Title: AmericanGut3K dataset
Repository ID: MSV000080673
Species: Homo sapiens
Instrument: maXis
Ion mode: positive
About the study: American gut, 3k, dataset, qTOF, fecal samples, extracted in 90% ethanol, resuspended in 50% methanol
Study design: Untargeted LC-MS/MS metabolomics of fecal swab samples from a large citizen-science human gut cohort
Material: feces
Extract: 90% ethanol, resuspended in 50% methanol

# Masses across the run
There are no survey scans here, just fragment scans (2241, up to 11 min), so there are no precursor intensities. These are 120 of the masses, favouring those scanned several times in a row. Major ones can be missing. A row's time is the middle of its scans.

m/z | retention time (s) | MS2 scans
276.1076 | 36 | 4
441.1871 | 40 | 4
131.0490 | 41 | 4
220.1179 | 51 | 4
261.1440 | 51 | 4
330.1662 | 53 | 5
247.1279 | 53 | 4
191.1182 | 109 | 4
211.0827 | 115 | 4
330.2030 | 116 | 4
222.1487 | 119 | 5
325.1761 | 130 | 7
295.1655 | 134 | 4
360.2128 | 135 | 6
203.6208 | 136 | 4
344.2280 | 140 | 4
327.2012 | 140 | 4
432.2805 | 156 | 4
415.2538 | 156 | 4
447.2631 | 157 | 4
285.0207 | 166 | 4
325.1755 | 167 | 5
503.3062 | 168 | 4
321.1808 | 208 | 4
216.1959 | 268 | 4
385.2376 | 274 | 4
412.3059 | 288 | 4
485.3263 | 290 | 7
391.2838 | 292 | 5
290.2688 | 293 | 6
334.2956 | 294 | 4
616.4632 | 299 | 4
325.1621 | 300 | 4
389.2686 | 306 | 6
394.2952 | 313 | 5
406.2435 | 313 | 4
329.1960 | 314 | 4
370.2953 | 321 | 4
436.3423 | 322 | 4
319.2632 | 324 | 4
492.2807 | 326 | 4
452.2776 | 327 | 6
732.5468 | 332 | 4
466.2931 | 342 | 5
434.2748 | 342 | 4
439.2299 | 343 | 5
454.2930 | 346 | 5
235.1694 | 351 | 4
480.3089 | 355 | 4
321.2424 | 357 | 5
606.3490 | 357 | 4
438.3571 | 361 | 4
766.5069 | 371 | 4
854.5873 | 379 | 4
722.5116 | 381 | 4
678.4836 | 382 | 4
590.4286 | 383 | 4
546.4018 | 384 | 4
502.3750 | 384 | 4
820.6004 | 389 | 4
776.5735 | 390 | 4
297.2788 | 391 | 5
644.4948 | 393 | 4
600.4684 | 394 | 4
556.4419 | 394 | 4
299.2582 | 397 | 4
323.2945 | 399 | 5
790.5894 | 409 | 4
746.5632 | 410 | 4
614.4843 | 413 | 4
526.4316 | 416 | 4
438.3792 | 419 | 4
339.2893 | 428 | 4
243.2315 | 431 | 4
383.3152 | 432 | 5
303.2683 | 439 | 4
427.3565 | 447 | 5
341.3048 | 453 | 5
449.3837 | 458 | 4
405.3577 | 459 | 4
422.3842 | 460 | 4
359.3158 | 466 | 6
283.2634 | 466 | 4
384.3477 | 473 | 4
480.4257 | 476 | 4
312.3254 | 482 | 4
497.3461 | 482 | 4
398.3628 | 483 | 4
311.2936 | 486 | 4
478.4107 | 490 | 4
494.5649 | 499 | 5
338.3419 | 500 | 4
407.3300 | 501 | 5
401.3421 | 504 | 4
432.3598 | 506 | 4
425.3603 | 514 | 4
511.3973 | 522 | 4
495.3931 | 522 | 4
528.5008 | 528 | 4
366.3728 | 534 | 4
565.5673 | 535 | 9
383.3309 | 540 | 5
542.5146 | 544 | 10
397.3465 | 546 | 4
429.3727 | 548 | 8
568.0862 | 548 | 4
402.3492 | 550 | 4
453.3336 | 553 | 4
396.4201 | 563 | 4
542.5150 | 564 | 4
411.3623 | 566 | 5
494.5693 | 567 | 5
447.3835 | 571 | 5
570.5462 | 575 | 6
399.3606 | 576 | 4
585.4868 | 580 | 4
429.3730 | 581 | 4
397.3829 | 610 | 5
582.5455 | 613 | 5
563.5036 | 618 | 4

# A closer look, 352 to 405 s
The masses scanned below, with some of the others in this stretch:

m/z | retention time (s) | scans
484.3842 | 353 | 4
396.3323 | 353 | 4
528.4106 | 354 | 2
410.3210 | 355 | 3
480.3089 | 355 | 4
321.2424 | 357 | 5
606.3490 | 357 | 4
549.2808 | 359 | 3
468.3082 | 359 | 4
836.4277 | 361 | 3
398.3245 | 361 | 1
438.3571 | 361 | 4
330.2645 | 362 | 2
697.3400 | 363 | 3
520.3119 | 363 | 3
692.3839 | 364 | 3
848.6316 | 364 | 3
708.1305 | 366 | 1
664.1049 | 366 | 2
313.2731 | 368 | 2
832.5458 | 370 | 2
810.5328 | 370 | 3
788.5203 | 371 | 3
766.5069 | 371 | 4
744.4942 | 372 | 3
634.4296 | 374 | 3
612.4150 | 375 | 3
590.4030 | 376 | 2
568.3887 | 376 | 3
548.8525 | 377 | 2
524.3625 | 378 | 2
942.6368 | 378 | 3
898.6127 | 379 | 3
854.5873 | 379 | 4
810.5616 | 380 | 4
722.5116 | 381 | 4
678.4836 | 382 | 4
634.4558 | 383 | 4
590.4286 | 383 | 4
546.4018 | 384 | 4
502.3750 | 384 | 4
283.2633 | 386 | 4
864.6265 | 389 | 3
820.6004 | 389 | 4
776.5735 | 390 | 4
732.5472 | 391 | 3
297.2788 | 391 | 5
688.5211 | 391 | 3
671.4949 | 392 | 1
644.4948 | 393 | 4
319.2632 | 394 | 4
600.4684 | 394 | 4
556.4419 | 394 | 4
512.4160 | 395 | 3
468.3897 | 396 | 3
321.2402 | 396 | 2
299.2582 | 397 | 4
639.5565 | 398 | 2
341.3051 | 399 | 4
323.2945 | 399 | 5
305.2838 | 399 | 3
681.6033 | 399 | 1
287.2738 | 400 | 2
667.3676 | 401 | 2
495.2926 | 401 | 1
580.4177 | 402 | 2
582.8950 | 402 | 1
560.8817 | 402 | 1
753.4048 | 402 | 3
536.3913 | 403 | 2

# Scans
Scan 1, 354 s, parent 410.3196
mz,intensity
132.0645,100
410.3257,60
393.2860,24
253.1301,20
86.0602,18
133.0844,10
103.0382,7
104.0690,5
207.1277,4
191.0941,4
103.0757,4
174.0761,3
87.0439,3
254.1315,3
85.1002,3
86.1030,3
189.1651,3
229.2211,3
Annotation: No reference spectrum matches. Formula: undetermined. Fragments with one fitting formula: 103.0382 C4H7O3+, 86.0602 C4H8NO+.

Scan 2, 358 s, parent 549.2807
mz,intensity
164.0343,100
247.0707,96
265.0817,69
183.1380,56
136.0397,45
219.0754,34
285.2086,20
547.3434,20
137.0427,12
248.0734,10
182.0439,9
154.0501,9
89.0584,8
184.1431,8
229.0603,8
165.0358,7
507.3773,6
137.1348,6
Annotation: Tentative: Antimycin A (C28H40N2O9, [M+H]+), CCCCCCC1C(=O)OC(C)C(NC(=O)c2cccc(NC=O)c2O)C(=O)OC(C)C1OC(=O)CC(C)C, or a close isomer. Class: Carboxylic acids and derivatives.
Assigned peaks:
136.0397 = C7H6NO2+
154.0501 = C7H8NO3+
164.0343 = C8H6NO3+
182.0439 = C8H8NO4+
183.1380 = C11H19O2+
219.0754 = C11H11N2O3+
247.0707 = C12H11N2O4+
265.0817 = C12H13N2O5+

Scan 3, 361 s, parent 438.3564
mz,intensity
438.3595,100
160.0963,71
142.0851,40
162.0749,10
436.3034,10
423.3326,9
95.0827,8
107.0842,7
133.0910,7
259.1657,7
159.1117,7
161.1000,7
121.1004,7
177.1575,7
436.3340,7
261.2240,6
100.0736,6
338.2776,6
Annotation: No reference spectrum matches. Formula: undetermined. Fragments with one fitting formula: 160.0963 C7H14NO3+, 121.1004 C9H13+.

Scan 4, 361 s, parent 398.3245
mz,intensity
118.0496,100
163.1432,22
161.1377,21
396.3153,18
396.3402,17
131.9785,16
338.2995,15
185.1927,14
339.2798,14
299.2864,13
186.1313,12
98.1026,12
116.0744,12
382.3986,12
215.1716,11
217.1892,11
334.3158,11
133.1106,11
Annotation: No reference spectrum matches. Formula: undetermined. Fragments with one fitting formula: 163.1432 C7H19N2O2+, 118.0496 C4H8NO3+.

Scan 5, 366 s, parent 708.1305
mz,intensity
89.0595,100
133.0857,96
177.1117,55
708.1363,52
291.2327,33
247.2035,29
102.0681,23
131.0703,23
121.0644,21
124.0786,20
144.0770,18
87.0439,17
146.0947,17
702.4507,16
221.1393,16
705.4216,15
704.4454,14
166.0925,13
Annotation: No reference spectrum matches. Formula: undetermined. Fragments with one fitting formula: 133.0857 C6H13O3+, 131.0703 C6H11O3+, 121.0644 C8H9O+, 89.0595 C4H9O2+, 87.0439 C4H7O2+. Commonly read as 133.0857 (polyethylene glycol unit), 89.0595 (polyethylene glycol unit), though other structures fit.

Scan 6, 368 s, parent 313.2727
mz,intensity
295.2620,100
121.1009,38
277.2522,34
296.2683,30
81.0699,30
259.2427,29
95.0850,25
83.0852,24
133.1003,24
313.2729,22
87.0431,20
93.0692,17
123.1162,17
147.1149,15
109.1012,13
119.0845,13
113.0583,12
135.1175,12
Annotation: Ion C19H37O3+, likely [M+H]+ of C19H36O3; structure open. Estimated probability 0.89.
Assigned peaks:
81.0699 = C6H9+
83.0852 = C6H11+
87.0431 = C4H7O2+
93.0692 = C7H9+
95.0850 = C7H11+
109.1012 = C8H13+
119.0845 = C9H11+
121.1009 = C9H13+
123.1162 = C9H15+ loss of C10H22O3
133.1003 = C10H13+
277.2522 = C19H33O+ loss of 2 H2O
295.2620 = C19H35O2+ loss of H2O
313.2729 = C19H37O3+ precursor

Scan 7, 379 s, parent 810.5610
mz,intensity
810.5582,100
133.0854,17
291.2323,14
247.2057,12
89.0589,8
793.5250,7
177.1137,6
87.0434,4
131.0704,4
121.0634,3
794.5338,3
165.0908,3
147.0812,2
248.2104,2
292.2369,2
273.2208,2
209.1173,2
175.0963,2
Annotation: Composition C41H80NO14+; not identified further. Estimated probability 0.94.
Assigned peaks:
87.0434 = C4H7O2+
89.0589 = C4H9O2+
131.0704 = C6H11O3+
133.0854 = C6H13O3+
165.0908 = C10H13O2+
175.0963 = C8H15O4+
177.1137 = C11H15NO+•
209.1173 = C12H17O3+
247.2057 = C17H27O+
273.2208 = C19H29O+
810.5582 = C41H80NO14+ precursor

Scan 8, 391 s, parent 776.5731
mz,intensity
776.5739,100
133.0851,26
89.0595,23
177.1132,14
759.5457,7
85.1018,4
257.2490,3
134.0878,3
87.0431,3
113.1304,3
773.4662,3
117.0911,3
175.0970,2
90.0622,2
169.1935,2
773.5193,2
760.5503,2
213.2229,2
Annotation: [M+NH4]+ of C38H78O14; a weak lead is CCCCCCCCCCCCOCCOCCOCCOCCOCCOCCOCCOCCOCCOCCOCCOCCOCCO or something close to it. This scan alone may not settle the call. Estimated probability 0.62.
Assigned peaks:
85.1018 = C6H13+
87.0431 = C4H7O2+
89.0595 = C4H9O2+
117.0911 = C6H13O2+
133.0851 = C6H13O3+
175.0970 = C8H15O4+
759.5457 = C38H79O14+ loss of NH3
776.5739 = C38H82NO14+ precursor

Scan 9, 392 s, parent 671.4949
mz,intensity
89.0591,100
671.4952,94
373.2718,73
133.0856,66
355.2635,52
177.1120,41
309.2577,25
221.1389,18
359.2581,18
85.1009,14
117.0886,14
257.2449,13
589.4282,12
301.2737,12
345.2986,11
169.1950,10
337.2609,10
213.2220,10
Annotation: [M+H]+ of C34H70O12; a weak lead is CCCCCCCCCCCCOCCOCCOCCOCCOCCOCCOCCOCCOCCOCCOCCO or something close to it. Estimated probability 0.51. Likely class: Organooxygen compounds.
Assigned peaks:
85.1009 = C6H13+
89.0591 = C4H9O2+
133.0856 = C6H13O3+
169.1950 = C12H25+
177.1120 = C8H17O4+
301.2737 = C18H37O3+
309.2577 = C23H33+
345.2986 = C20H41O4+
359.2581 = C23H35O3+
589.4282 = C32H61O9+
671.4952 = C34H71O12+ precursor
Possible structures for C34H70O12 [M+H]+ (probability):
CCCCCCCCCCCCOCCOCCOCCOCCOCCOCCOCCOCCOCCOCCOCCO (35%)
not listed (65%)

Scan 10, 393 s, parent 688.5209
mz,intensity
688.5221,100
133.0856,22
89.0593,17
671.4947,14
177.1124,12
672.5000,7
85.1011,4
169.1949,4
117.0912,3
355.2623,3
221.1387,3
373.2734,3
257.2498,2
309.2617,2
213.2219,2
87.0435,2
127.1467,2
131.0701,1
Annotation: Elutes with scan 9, and the two masses fit one molecule, C34H70O12, as [M+H]+ there and [M+NH4]+ here. That would make the ion C34H74NO12+.
Assigned peaks:
85.1011 = C6H13+
87.0435 = C4H7O2+
89.0593 = C4H9O2+
117.0912 = C6H13O2+
131.0701 = C6H11O3+
133.0856 = C6H13O3+
169.1949 = C12H25+
177.1124 = C8H17O4+
221.1387 = C10H21O5+
355.2623 = C24H35O2+
373.2734 = C24H37O3+
688.5221 = C34H74NO12+ precursor
Possible structures for C34H70O12 [M+NH4]+ (probability):
CCCCCCCCCCCCOCCOCCOCCOCCOCCOCCOCCOCCOCCOCCOCCO (48%)
not listed (52%)

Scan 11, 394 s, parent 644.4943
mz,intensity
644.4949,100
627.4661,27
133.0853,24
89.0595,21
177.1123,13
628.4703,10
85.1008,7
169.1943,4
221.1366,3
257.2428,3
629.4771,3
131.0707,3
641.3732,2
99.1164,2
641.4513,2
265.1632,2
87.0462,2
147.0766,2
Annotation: [M+NH4]+ of C32H66O11; a weak lead is CCCCCCCCCCCCOCCOCCOCCOCCOCCOCCOCCOCCOCCOCCO or something close to it. Estimated probability 0.51. Likely class: Organooxygen compounds.
Assigned peaks:
85.1008 = C6H13+
89.0595 = C4H9O2+
99.1164 = C7H15+
131.0707 = C6H11O3+
133.0853 = C6H13O3+
169.1943 = C12H25+
177.1123 = C8H17O4+
265.1632 = C12H25O6+
627.4661 = C32H67O11+ loss of NH3
644.4949 = C32H70NO11+ precursor

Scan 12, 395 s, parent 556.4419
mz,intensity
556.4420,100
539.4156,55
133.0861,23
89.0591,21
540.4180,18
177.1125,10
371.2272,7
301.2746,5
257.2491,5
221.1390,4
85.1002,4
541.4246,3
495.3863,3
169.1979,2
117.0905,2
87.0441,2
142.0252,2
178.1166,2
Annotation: [M+NH4]+ of C28H58O9; a weak lead is Octaethylene glycol monododecyl ether, CCCCCCCCCCCCOCCOCCOCCOCCOCCOCCOCCOCCO or something close to it. Estimated probability 0.63. Likely class: Organooxygen compounds.
Assigned peaks:
85.1002 = C6H13+
89.0591 = C4H9O2+
133.0861 = C6H13O3+
177.1125 = C8H17O4+
371.2272 = C16H35O9+ loss of C12H27N
495.3863 = C26H55O8+ loss of C2H7NO
539.4156 = C28H59O9+ loss of NH3
556.4420 = C28H62NO9+ precursor

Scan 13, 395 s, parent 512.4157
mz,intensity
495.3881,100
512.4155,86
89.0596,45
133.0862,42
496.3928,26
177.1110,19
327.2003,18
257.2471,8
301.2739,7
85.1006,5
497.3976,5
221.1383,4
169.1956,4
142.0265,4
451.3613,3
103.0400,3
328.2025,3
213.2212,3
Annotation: [M+NH4]+ of C26H54O8; a weak lead is Dodecylheptaglycol, CCCCCCCCCCCCOCCOCCOCCOCCOCCOCCOCCO or something close to it. Estimated probability 0.69. Likely class: Organooxygen compounds.
Assigned peaks:
85.1006 = C6H13+
89.0596 = C4H9O2+
133.0862 = C6H13O3+
177.1110 = C8H17O4+
221.1383 = C10H21O5+
257.2471 = C16H33O2+
327.2003 = C14H31O8+ loss of C12H27N
495.3881 = C26H55O8+ loss of NH3
512.4155 = C26H58NO8+ precursor

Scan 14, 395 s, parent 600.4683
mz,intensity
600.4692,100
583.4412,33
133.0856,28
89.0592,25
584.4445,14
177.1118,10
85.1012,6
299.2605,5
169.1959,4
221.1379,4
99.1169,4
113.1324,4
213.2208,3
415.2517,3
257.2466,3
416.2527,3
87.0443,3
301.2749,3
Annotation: [M+NH4]+ of C30H62O10; a weak lead is Polidocanol, CCCCCCCCCCCCOCCOCCOCCOCCOCCOCCOCCOCCOCCO or something close to it. Estimated probability 0.55. Likely class: Organooxygen compounds.
Assigned peaks:
85.1012 = C6H13+
87.0443 = C4H7O2+
89.0592 = C4H9O2+
99.1169 = C7H15+
113.1324 = C8H17+
133.0856 = C6H13O3+
177.1118 = C8H17O4+
213.2208 = C14H29O+
221.1379 = C10H21O5+
257.2466 = C16H33O2+
299.2605 = C21H33N+•
415.2517 = C18H39O10+ loss of C12H27N
583.4412 = C30H63O10+ loss of NH3
600.4692 = C30H66NO10+ precursor

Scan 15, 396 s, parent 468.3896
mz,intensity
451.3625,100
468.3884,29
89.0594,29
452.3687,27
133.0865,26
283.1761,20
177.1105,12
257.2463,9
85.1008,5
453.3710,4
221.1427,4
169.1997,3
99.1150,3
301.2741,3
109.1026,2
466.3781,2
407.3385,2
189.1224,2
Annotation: Ion C24H54NO7+, likely [M+NH4]+ of C24H50O7; structure open. This scan alone may not settle the call. Estimated probability 0.70.
Assigned peaks:
85.1008 = C6H13+
257.2463 = C16H33O2+
451.3625 = C24H51O7+ loss of NH3
468.3884 = C24H54NO7+ precursor
Possible structures for C24H50O7 [M+NH4]+ (probability):
Hexaethylene glycol monododecyl ether, CCCCCCCCCCCCOCCOCCOCCOCCOCCOCCO (27%)
not listed (73%)

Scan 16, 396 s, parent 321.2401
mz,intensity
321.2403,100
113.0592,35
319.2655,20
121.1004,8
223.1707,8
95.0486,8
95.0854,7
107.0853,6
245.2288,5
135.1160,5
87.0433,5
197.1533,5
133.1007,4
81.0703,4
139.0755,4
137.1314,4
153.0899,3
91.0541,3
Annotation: Best ion formula, uncertain: C18H34NaO3+. Estimated probability 0.78.
Assigned peaks:
81.0703 = C6H9+
87.0433 = C4H7O2+
91.0541 = C7H7+
95.0486 = C6H7O+
95.0854 = C7H11+
107.0853 = C8H11+
113.0592 = C6H9O2+
121.1004 = C9H13+
133.1007 = C10H13+
135.1160 = C10H15+
137.1314 = C10H17+ loss of C8H17NaO3
139.0755 = C8H11O2+
153.0899 = C9H13O2+
197.1533 = C12H21O2+ loss of C6H13NaO
321.2403 = C18H34NaO3+ precursor
Possible structures for C18H34O3 [M+Na]+ (probability):
FA 18:1+1O, CCCCCCCCC1OC1CCCCCCCC(=O)O (6%)
not listed (94%)

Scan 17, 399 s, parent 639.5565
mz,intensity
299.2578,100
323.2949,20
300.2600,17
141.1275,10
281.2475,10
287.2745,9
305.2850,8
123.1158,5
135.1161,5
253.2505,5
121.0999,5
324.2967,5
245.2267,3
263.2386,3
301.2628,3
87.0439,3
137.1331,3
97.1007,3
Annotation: Best ion formula, uncertain: C39H75O6+. This scan alone may not settle the call. Estimated probability 0.71.
Assigned peaks:
121.0999 = C9H13+
123.1158 = C9H15+
135.1161 = C10H15+
141.1275 = C9H17O+
281.2475 = C18H33O2+
299.2578 = C18H35O3+

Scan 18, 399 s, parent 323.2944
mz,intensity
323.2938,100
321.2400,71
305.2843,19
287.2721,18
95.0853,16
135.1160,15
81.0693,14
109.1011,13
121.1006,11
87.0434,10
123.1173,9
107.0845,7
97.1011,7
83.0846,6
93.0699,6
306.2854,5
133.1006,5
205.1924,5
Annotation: Composition C21H39O2+; not identified further. This scan alone may not settle the call. Estimated probability 0.96.
Assigned peaks:
81.0693 = C6H9+
83.0846 = C6H11+
87.0434 = C4H7O2+
93.0699 = C7H9+
95.0853 = C7H11+
97.1011 = C7H13+
107.0845 = C8H11+
109.1011 = C8H13+
121.1006 = C9H13+
123.1173 = C9H15+
133.1006 = C10H13+
135.1160 = C10H15+ loss of C11H24O2
287.2721 = C21H35+ loss of 2 H2O
323.2938 = C21H39O2+ precursor

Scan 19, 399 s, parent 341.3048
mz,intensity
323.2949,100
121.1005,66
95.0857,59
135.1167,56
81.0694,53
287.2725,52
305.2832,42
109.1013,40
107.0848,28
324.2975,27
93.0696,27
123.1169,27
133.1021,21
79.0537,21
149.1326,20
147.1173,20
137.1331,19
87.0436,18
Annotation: Composition C21H41O3+; not identified further. Estimated probability 1.00.
Assigned peaks:
79.0537 = C6H7+
81.0694 = C6H9+
87.0436 = C4H7O2+
93.0696 = C7H9+
95.0857 = C7H11+
107.0848 = C8H11+
109.1013 = C8H13+
121.1005 = C9H13+
123.1169 = C9H15+
135.1167 = C10H15+
137.1331 = C10H17+
147.1173 = C11H15+
149.1326 = C11H17+
287.2725 = C21H35+ loss of 3 H2O
305.2832 = C21H37O+ loss of 2 H2O

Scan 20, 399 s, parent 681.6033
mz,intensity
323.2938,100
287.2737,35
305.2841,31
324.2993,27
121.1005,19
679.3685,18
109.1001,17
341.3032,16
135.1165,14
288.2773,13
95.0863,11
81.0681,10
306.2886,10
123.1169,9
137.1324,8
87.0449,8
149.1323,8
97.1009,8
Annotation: Best ion formula, uncertain: C42H81O6+. Estimated probability 0.81.
Assigned peaks:
97.1009 = C7H13+
109.1001 = C8H13+
121.1005 = C9H13+
123.1169 = C9H15+
135.1165 = C10H15+
137.1324 = C10H17+
149.1323 = C11H17+
305.2841 = C21H37O+
323.2938 = C21H39O2+
341.3032 = C21H41O3+

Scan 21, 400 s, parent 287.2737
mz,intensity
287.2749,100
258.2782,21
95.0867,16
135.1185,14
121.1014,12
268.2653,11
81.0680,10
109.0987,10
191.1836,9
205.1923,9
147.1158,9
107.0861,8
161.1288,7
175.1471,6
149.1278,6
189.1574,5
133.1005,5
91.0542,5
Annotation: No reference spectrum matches. Formula: undetermined. Fragments with one fitting formula: 133.1005 C10H13+, 121.1014 C9H13+, 91.0542 C7H7+. Commonly read as 91.0542 (benzyl or tropylium), though other structures fit.

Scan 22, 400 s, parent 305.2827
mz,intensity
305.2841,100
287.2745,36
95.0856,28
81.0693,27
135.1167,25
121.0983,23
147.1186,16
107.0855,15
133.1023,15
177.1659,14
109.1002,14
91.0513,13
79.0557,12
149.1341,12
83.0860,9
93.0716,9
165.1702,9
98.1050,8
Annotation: Best ion formula, uncertain: C21H37O+. This scan alone may not settle the call.

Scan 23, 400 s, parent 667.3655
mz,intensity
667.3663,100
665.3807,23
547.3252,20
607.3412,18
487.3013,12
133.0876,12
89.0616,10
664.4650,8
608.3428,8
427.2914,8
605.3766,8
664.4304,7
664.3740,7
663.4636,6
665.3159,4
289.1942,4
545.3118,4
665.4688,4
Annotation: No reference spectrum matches. Formula: undetermined. Mass differences fit C2H4O2 to 607.3412, C6H12O6 to 487.3013.

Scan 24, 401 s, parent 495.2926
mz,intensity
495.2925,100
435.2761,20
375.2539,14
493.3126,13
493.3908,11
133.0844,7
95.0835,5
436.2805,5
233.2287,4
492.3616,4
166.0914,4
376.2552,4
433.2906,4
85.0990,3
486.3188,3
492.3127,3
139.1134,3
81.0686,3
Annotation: Composition C25H44NaO8+; not identified further. This scan alone may not settle the call.

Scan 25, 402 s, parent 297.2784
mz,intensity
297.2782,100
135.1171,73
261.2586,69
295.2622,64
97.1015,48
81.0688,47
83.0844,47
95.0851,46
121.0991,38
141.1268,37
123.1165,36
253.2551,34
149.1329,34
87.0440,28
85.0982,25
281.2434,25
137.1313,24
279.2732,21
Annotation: Composition C19H37O2+; not identified further.

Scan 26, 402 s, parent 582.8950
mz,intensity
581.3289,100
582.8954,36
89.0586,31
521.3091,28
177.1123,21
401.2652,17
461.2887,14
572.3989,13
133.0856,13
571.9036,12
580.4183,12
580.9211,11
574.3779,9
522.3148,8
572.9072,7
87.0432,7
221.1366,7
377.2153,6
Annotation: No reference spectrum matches. Formula: undetermined. Fragments with one fitting formula: 133.0856 C6H13O3+.

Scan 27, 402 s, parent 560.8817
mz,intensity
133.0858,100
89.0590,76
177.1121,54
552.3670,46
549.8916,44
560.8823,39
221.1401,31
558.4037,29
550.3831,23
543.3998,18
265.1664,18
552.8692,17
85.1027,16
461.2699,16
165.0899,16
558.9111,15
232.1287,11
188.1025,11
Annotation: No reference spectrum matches. Formula: undetermined. Fragments with one fitting formula: 133.0858 C6H13O3+, 89.0590 C4H9O2+. Commonly read as 133.0858 (polyethylene glycol unit), 89.0590 (polyethylene glycol unit), though other structures fit.

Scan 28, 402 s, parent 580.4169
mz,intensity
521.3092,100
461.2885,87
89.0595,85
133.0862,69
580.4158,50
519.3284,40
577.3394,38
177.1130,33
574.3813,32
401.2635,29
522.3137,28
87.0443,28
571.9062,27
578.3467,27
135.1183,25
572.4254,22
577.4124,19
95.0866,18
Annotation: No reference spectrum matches. Formula: undetermined. Fragments with one fitting formula: 89.0595 C4H9O2+, 87.0443 C4H7O2+. Commonly read as 89.0595 (polyethylene glycol unit), though other structures fit.

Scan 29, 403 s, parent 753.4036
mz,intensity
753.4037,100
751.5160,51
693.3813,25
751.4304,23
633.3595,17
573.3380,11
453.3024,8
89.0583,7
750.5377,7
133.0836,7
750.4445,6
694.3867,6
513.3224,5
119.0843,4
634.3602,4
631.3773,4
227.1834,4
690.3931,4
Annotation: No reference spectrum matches. Formula: undetermined. Mass differences fit C2H4O2 to 693.3813, C6H12O6 to 573.3380.

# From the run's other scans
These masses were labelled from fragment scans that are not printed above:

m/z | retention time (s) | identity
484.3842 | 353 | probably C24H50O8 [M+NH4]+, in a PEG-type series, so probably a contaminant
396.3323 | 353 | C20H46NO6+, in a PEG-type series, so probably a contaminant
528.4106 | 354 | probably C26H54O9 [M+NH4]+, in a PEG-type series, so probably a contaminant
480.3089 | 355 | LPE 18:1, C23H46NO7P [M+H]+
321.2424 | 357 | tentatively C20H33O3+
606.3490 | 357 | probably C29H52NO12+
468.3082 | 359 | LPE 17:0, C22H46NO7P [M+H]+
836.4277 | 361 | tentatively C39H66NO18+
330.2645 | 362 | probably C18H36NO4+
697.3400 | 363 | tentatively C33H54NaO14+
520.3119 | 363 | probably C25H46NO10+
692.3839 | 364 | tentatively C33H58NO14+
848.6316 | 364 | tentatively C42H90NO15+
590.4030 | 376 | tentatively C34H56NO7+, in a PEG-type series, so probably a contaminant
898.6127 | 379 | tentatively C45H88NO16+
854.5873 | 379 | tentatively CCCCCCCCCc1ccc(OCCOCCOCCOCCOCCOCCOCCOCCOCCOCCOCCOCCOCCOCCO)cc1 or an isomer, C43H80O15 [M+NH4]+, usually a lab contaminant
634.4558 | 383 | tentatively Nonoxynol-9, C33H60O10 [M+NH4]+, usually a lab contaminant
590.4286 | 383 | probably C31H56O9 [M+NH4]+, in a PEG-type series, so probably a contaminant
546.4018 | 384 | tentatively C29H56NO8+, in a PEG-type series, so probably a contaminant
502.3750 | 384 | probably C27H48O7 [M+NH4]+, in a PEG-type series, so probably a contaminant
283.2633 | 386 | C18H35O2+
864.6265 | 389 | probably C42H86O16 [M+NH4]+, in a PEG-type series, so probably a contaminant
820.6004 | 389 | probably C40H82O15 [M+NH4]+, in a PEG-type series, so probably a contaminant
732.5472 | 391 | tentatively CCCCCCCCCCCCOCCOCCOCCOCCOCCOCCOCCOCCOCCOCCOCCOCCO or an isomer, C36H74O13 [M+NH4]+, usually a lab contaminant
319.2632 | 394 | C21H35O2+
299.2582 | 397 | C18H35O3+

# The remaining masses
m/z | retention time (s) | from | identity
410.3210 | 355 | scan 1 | unknown
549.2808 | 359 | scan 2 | tentatively Antimycin A or an isomer, C28H40N2O9 [M+H]+
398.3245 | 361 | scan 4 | unknown
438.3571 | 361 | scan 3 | unknown
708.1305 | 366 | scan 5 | unknown
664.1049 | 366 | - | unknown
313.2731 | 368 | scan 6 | probably C19H36O3 [M+H]+
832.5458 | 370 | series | probably a PEG-type polymer or detergent, in a series with steps of C2H4O
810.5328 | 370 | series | probably a PEG-type polymer or detergent, in a series with steps of C2H4O
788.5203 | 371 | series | probably a PEG-type polymer or detergent, in a series with steps of C2H4O
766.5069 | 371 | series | probably a PEG-type polymer or detergent, in a series with steps of C2H4O
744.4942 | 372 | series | probably a PEG-type polymer or detergent, in a series with steps of C2H4O
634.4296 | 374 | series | probably a PEG-type polymer or detergent, in a series with steps of C2H4O
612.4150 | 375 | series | probably a PEG-type polymer or detergent, in a series with steps of C2H4O
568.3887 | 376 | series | probably a PEG-type polymer or detergent, in a series with steps of C2H4O
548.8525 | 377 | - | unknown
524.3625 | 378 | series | probably a PEG-type polymer or detergent, in a series with steps of C2H4O
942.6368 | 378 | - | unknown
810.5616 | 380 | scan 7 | C41H80NO14+
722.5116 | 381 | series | probably a PEG-type polymer or detergent, in a series with steps of C2H4O
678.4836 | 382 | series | probably a PEG-type polymer or detergent, in a series with steps of C2H4O
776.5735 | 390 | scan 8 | tentatively CCCCCCCCCCCCOCCOCCOCCOCCOCCOCCOCCOCCOCCOCCOCCOCCOCCO or an isomer, C38H78O14 [M+NH4]+, usually a lab contaminant
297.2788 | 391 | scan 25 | probably C19H37O2+
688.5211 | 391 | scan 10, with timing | probably [M+NH4]+ of the molecule that gives 671.4949 (C34H70O12), usually a lab contaminant
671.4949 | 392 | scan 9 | tentatively CCCCCCCCCCCCOCCOCCOCCOCCOCCOCCOCCOCCOCCOCCOCCO or an isomer, C34H70O12 [M+H]+, usually a lab contaminant
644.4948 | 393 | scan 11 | tentatively CCCCCCCCCCCCOCCOCCOCCOCCOCCOCCOCCOCCOCCOCCO or an isomer, C32H66O11 [M+NH4]+, usually a lab contaminant
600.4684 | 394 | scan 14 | tentatively Polidocanol or an isomer, C30H62O10 [M+NH4]+, usually a lab contaminant
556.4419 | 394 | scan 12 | tentatively Octaethylene glycol monododecyl ether or an isomer, C28H58O9 [M+NH4]+, usually a lab contaminant
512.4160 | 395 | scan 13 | tentatively Dodecylheptaglycol or an isomer, C26H54O8 [M+NH4]+, usually a lab contaminant
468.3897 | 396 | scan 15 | probably C24H50O7 [M+NH4]+, in a PEG-type series, so probably a contaminant
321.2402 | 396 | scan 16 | tentatively C18H34NaO3+
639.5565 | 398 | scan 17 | tentatively C39H75O6+
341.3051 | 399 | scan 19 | C21H41O3+
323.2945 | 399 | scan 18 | probably C21H39O2+
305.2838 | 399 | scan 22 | tentatively C21H37O+
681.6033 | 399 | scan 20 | tentatively C42H81O6+
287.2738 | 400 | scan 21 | unknown
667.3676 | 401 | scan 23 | unknown
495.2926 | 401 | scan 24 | probably C25H44NaO8+
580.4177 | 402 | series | probably a PEG-type polymer or detergent, in a series with steps of C2H4O
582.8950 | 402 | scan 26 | unknown
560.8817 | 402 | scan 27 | unknown
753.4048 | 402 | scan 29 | unknown
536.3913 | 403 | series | probably a PEG-type polymer or detergent, in a series with steps of C2H4O

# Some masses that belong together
- At 392 s, 2 masses probably come from one molecule, tentatively CCCCCCCCCCCCOCCOCCOCCOCCOCCOCCOCCOCCOCCOCCOCCO or an isomer (C34H70O12), usually a lab contaminant: 671.4949 [M+H]+ and 688.5211 [M+NH4]+.